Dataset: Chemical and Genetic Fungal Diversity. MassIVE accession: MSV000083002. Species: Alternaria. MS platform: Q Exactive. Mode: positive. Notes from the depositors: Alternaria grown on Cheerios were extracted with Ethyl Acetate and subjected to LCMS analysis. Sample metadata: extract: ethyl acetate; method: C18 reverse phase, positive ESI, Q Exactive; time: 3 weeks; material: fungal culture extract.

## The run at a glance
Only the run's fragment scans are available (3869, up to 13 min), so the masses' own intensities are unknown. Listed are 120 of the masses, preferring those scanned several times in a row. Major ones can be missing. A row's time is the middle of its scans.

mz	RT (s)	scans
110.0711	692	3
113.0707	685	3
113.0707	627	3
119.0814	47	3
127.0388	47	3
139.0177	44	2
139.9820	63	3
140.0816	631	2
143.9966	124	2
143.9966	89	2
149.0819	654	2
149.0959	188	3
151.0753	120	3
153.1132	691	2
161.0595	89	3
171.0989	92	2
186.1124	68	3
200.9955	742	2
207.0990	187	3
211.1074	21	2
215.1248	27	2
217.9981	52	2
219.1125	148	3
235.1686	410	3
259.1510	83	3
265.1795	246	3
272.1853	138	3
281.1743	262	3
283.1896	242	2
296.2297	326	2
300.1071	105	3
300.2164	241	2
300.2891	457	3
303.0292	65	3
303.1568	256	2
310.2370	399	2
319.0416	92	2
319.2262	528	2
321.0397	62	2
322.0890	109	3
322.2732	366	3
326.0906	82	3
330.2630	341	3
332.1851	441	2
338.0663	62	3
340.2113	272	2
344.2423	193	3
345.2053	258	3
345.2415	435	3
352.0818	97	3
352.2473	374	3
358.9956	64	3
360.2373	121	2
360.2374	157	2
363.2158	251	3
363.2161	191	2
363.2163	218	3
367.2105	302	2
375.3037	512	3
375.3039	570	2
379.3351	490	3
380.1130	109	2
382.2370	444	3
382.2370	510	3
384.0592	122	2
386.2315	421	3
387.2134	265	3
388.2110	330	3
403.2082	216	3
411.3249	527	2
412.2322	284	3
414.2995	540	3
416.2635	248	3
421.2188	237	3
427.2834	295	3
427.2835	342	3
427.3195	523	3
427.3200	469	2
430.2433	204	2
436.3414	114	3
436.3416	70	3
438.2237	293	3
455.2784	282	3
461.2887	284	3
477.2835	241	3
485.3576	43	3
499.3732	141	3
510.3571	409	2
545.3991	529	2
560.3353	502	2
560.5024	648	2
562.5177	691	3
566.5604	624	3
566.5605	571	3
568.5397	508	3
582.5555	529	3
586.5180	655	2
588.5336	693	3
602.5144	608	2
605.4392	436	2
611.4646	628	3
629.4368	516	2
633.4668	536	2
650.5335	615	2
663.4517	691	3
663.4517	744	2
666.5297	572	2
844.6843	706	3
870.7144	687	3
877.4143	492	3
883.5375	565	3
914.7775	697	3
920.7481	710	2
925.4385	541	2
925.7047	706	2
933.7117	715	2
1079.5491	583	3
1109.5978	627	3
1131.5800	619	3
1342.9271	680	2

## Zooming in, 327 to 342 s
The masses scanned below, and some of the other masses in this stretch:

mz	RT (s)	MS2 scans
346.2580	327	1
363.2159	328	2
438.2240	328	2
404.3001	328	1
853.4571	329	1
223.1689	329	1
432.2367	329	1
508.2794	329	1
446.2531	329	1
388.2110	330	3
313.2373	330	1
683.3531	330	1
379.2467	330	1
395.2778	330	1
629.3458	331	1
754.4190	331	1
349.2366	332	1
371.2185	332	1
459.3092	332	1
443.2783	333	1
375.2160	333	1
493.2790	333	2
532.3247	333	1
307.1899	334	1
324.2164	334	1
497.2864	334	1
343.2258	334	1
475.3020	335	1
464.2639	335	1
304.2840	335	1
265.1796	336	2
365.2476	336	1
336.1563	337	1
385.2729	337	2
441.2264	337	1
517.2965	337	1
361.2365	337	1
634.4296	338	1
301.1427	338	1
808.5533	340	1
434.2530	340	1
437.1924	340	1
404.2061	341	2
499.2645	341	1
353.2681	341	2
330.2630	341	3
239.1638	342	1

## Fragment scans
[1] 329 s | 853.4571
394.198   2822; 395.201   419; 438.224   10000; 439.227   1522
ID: Tentative composition C48H66N2NaO10+. Another ion of the same compound would help confirm this.

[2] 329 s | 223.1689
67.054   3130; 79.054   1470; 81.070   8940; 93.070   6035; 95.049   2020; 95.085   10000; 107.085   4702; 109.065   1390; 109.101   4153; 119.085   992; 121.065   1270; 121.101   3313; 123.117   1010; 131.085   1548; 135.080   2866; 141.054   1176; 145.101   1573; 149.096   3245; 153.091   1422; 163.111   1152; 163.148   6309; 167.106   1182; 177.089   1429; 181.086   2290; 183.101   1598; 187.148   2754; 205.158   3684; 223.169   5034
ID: Composition C14H23O2+; not identified further.

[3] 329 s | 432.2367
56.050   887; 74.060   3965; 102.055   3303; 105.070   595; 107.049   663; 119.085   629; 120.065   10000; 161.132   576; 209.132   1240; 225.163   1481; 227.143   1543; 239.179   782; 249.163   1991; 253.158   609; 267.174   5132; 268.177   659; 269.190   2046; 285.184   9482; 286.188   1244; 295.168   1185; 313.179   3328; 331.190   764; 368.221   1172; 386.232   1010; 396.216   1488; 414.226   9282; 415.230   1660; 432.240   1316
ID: C24H34NO6+; most likely C24H33NO6 as [M+H]+. No structure assigned.

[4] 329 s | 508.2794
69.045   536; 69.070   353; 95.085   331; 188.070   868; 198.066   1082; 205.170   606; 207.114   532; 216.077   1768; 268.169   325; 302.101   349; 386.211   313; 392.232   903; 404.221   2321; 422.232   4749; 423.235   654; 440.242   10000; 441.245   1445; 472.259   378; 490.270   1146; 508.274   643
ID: Losses from the precursor: H2O to 490.270. Fragments with one fitting formula: 69.045 C3H5N2+. Tentative formulas, best first: C29H38N3O5+ 0.76. If right, neutral C29H37N3O5, [M+H]+. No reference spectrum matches.

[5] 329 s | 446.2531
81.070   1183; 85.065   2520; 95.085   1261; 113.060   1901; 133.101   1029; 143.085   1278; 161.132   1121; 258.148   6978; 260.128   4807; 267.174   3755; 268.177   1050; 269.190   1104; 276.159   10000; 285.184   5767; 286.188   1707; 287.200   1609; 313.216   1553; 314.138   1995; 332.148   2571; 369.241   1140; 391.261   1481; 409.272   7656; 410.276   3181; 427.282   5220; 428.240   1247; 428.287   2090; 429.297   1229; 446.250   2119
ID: Tentative composition C25H36NO6+.

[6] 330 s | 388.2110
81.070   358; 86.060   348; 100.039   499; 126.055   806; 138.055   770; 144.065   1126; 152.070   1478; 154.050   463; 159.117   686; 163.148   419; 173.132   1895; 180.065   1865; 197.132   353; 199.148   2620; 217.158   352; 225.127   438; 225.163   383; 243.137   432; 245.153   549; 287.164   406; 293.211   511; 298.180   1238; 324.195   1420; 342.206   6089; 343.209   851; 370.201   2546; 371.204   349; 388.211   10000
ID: C22H30NO5+; most likely C22H29NO5 as [M+H]+. No structure assigned.

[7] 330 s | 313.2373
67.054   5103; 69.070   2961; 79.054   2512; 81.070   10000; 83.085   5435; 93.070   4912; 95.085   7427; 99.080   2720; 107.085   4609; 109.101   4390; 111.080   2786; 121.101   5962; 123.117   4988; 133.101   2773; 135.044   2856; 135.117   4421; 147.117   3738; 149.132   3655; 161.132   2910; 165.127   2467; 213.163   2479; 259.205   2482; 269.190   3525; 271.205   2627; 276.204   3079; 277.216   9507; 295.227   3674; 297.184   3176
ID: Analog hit: FA 18:2;O3 | [M+H-H2O]+ | delta +2.0157 | +H2. Ion formula C18H33O4+. The link is tentative.

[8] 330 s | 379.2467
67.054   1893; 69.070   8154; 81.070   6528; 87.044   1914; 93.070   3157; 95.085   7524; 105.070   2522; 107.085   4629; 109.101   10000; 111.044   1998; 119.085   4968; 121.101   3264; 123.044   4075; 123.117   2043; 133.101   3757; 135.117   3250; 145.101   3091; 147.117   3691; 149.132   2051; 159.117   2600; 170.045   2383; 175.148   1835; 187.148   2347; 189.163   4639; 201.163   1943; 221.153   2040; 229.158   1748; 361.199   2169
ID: C22H35O5+; most likely C22H34O5 as [M+H]+. No structure assigned.

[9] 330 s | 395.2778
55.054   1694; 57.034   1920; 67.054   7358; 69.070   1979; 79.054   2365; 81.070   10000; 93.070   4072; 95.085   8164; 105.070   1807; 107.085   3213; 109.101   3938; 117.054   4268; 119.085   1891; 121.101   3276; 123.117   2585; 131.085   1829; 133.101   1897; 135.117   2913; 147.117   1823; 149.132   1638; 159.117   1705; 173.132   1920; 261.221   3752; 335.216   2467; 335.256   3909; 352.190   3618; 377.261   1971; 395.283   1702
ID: C23H39O5+; most likely C23H38O5 as [M+H]+. No structure assigned.

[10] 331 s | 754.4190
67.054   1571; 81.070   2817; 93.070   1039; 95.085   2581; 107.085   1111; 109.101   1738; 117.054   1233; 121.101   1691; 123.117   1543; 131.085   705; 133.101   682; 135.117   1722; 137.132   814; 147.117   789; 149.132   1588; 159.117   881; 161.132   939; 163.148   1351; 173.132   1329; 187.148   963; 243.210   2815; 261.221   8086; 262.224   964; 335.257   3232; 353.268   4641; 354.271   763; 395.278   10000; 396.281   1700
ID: Fragments with one fitting formula: 149.132 C11H17+, 135.117 C10H15+, 109.101 C8H13+, 95.085 C7H11+, 81.070 C6H9+. Tentative formulas, best first: C35H64NO16+ 0.29. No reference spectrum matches.

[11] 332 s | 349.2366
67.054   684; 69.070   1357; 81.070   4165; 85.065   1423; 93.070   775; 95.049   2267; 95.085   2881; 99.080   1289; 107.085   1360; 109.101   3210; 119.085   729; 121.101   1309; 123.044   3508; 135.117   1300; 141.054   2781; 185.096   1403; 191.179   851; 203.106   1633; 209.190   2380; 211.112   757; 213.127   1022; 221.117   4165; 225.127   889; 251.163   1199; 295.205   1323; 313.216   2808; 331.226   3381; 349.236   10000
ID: C21H33O4+; most likely C21H32O4 as [M+H]+. No structure assigned. Class: Prenol lipids.

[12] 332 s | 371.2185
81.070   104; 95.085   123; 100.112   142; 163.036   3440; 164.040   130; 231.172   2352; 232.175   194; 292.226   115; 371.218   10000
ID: Appears at about the same time as scan 11, and together they fit one molecule, C21H32O4, as [M+H]+ there and [M+Na]+ here. The ion is then C21H32NaO4+.
Candidates for C21H32O4 [M+Na]+, with the chance of each:
  ACTG toxin B, CC(C)=CCC=C(C)C1CCC(C)(O)C1CC1=C(O)CCC(O)C1=O: 0.06
  CC(C)=CCCC(C)C1(O)CCC2(C)OC3=C(CC21)C(=O)C(O)CC3: 0.06
  Tricycloalternarene I, CC(C)=CCCC(C)(O)C1CCC2(C)OC3=C(CC12)C(=O)C(O)CC3: 0.04
  none of these: 0.84

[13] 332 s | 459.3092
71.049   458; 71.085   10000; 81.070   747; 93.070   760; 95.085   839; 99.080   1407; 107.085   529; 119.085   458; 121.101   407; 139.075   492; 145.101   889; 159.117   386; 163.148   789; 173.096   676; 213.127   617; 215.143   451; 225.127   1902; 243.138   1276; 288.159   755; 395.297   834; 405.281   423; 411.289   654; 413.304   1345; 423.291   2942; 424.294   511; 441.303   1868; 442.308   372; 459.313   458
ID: Composition C28H43O5+; not identified further.

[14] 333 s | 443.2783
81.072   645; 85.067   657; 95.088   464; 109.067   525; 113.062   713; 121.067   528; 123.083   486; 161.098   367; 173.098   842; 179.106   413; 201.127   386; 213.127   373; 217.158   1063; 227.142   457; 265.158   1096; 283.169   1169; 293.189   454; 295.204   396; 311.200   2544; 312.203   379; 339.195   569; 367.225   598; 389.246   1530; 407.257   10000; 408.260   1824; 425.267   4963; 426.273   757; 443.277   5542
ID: Composition C27H39O5+; not identified further.

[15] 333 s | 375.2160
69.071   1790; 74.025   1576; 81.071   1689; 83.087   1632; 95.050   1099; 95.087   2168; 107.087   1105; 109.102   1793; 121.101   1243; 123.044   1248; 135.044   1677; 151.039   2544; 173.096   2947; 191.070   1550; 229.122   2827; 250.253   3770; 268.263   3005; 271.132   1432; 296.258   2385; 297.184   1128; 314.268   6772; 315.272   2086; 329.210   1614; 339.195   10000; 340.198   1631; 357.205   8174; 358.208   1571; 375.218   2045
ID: Losses from the precursor: H2O to 357.205, 2 H2O to 339.195, CH2O2 to 329.210. C22H31O5+; most likely C22H30O5 as [M+H]+. No structure assigned.

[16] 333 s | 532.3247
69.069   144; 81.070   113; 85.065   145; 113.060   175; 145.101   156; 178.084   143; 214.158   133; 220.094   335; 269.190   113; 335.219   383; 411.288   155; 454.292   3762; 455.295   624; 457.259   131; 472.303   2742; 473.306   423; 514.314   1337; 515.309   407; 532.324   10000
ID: C28H47NNaO7+; most likely C28H47NO7 as [M+Na]+. No structure assigned.

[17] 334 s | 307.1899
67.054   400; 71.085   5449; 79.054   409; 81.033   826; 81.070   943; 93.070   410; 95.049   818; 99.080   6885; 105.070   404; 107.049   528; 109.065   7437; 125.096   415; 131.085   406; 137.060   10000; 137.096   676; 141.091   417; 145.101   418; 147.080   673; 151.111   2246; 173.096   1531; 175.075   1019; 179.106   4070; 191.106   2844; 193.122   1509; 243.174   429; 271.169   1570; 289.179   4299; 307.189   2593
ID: Composition C18H27O4+; not identified further.

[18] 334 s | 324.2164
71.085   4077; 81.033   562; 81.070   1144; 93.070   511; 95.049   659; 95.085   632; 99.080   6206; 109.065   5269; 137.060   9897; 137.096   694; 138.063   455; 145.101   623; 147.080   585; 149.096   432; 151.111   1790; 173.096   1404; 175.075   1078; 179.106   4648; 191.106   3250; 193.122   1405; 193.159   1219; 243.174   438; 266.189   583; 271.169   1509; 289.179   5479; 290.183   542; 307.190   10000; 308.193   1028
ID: C18H30NO4+; most likely C18H26O4 as [M+NH4]+. No structure assigned.

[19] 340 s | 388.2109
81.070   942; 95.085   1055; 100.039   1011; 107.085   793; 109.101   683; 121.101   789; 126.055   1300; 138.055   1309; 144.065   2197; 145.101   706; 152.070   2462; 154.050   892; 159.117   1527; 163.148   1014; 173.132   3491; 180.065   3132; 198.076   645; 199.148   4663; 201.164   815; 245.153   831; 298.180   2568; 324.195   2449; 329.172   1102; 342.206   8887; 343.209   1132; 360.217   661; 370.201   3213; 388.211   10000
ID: Composition C22H30NO5+; not identified further.

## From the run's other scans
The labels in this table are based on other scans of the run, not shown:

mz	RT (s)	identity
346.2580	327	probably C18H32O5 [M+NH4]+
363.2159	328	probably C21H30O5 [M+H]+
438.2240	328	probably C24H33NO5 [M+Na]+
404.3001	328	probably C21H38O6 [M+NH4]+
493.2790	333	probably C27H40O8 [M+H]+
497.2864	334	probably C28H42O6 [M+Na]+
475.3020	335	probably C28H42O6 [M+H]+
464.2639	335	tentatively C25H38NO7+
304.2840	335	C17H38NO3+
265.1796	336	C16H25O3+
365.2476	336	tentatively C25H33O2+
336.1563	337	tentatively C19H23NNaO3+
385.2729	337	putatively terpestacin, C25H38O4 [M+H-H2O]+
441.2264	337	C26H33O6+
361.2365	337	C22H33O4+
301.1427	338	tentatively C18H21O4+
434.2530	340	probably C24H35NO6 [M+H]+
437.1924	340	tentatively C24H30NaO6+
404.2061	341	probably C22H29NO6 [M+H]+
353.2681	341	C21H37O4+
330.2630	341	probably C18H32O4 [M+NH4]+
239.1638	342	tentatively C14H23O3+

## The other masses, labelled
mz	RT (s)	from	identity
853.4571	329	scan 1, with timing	probably [2M+Na]+ of the molecule that gives 438.2240 (C24H33NO5)
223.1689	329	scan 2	C14H23O2+
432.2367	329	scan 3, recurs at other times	probably C24H33NO6 [M+H]+ (perhaps background, or a peak's tail)
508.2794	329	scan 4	unknown
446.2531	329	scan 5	tentatively C25H36NO6+
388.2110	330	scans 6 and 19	probably C22H29NO5 [M+H]+
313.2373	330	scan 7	C18H33O4+
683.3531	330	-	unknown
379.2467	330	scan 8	probably C22H34O5 [M+H]+
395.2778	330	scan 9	probably C23H38O5 [M+H]+
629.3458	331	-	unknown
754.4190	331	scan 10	unknown
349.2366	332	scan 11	probably C21H32O4 [M+H]+
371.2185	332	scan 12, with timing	probably [M+Na]+ of the molecule that gives 349.2366 (C21H32O4)
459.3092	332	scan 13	C28H43O5+
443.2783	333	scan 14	C27H39O5+
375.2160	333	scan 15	probably C22H30O5 [M+H]+
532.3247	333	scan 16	probably C28H47NO7 [M+Na]+
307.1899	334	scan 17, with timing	probably [M+H]+ of the molecule that gives 324.2164 (C18H26O4)
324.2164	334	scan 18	probably C18H26O4 [M+NH4]+
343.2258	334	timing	probably [M+H-2H2O]+ of the molecule that gives 379.2467 (C22H34O5)
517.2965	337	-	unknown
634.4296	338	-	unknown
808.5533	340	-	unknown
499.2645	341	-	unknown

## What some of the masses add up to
- At 328 s, 2 masses probably come from one molecule, C24H33NO5: 438.2240 [M+Na]+ and 853.4571 [2M+Na]+.
- At 330 s, 2 masses probably come from one molecule, C22H34O5: 379.2467 [M+H]+ and 343.2258 [M+H-2H2O]+.
- At 332 s, 2 masses probably come from one molecule, C21H32O4: 349.2366 [M+H]+ and 371.2185 [M+Na]+.
- At 334 s, 2 masses probably come from one molecule, C18H26O4: 324.2164 [M+NH4]+ and 307.1899 [M+H]+.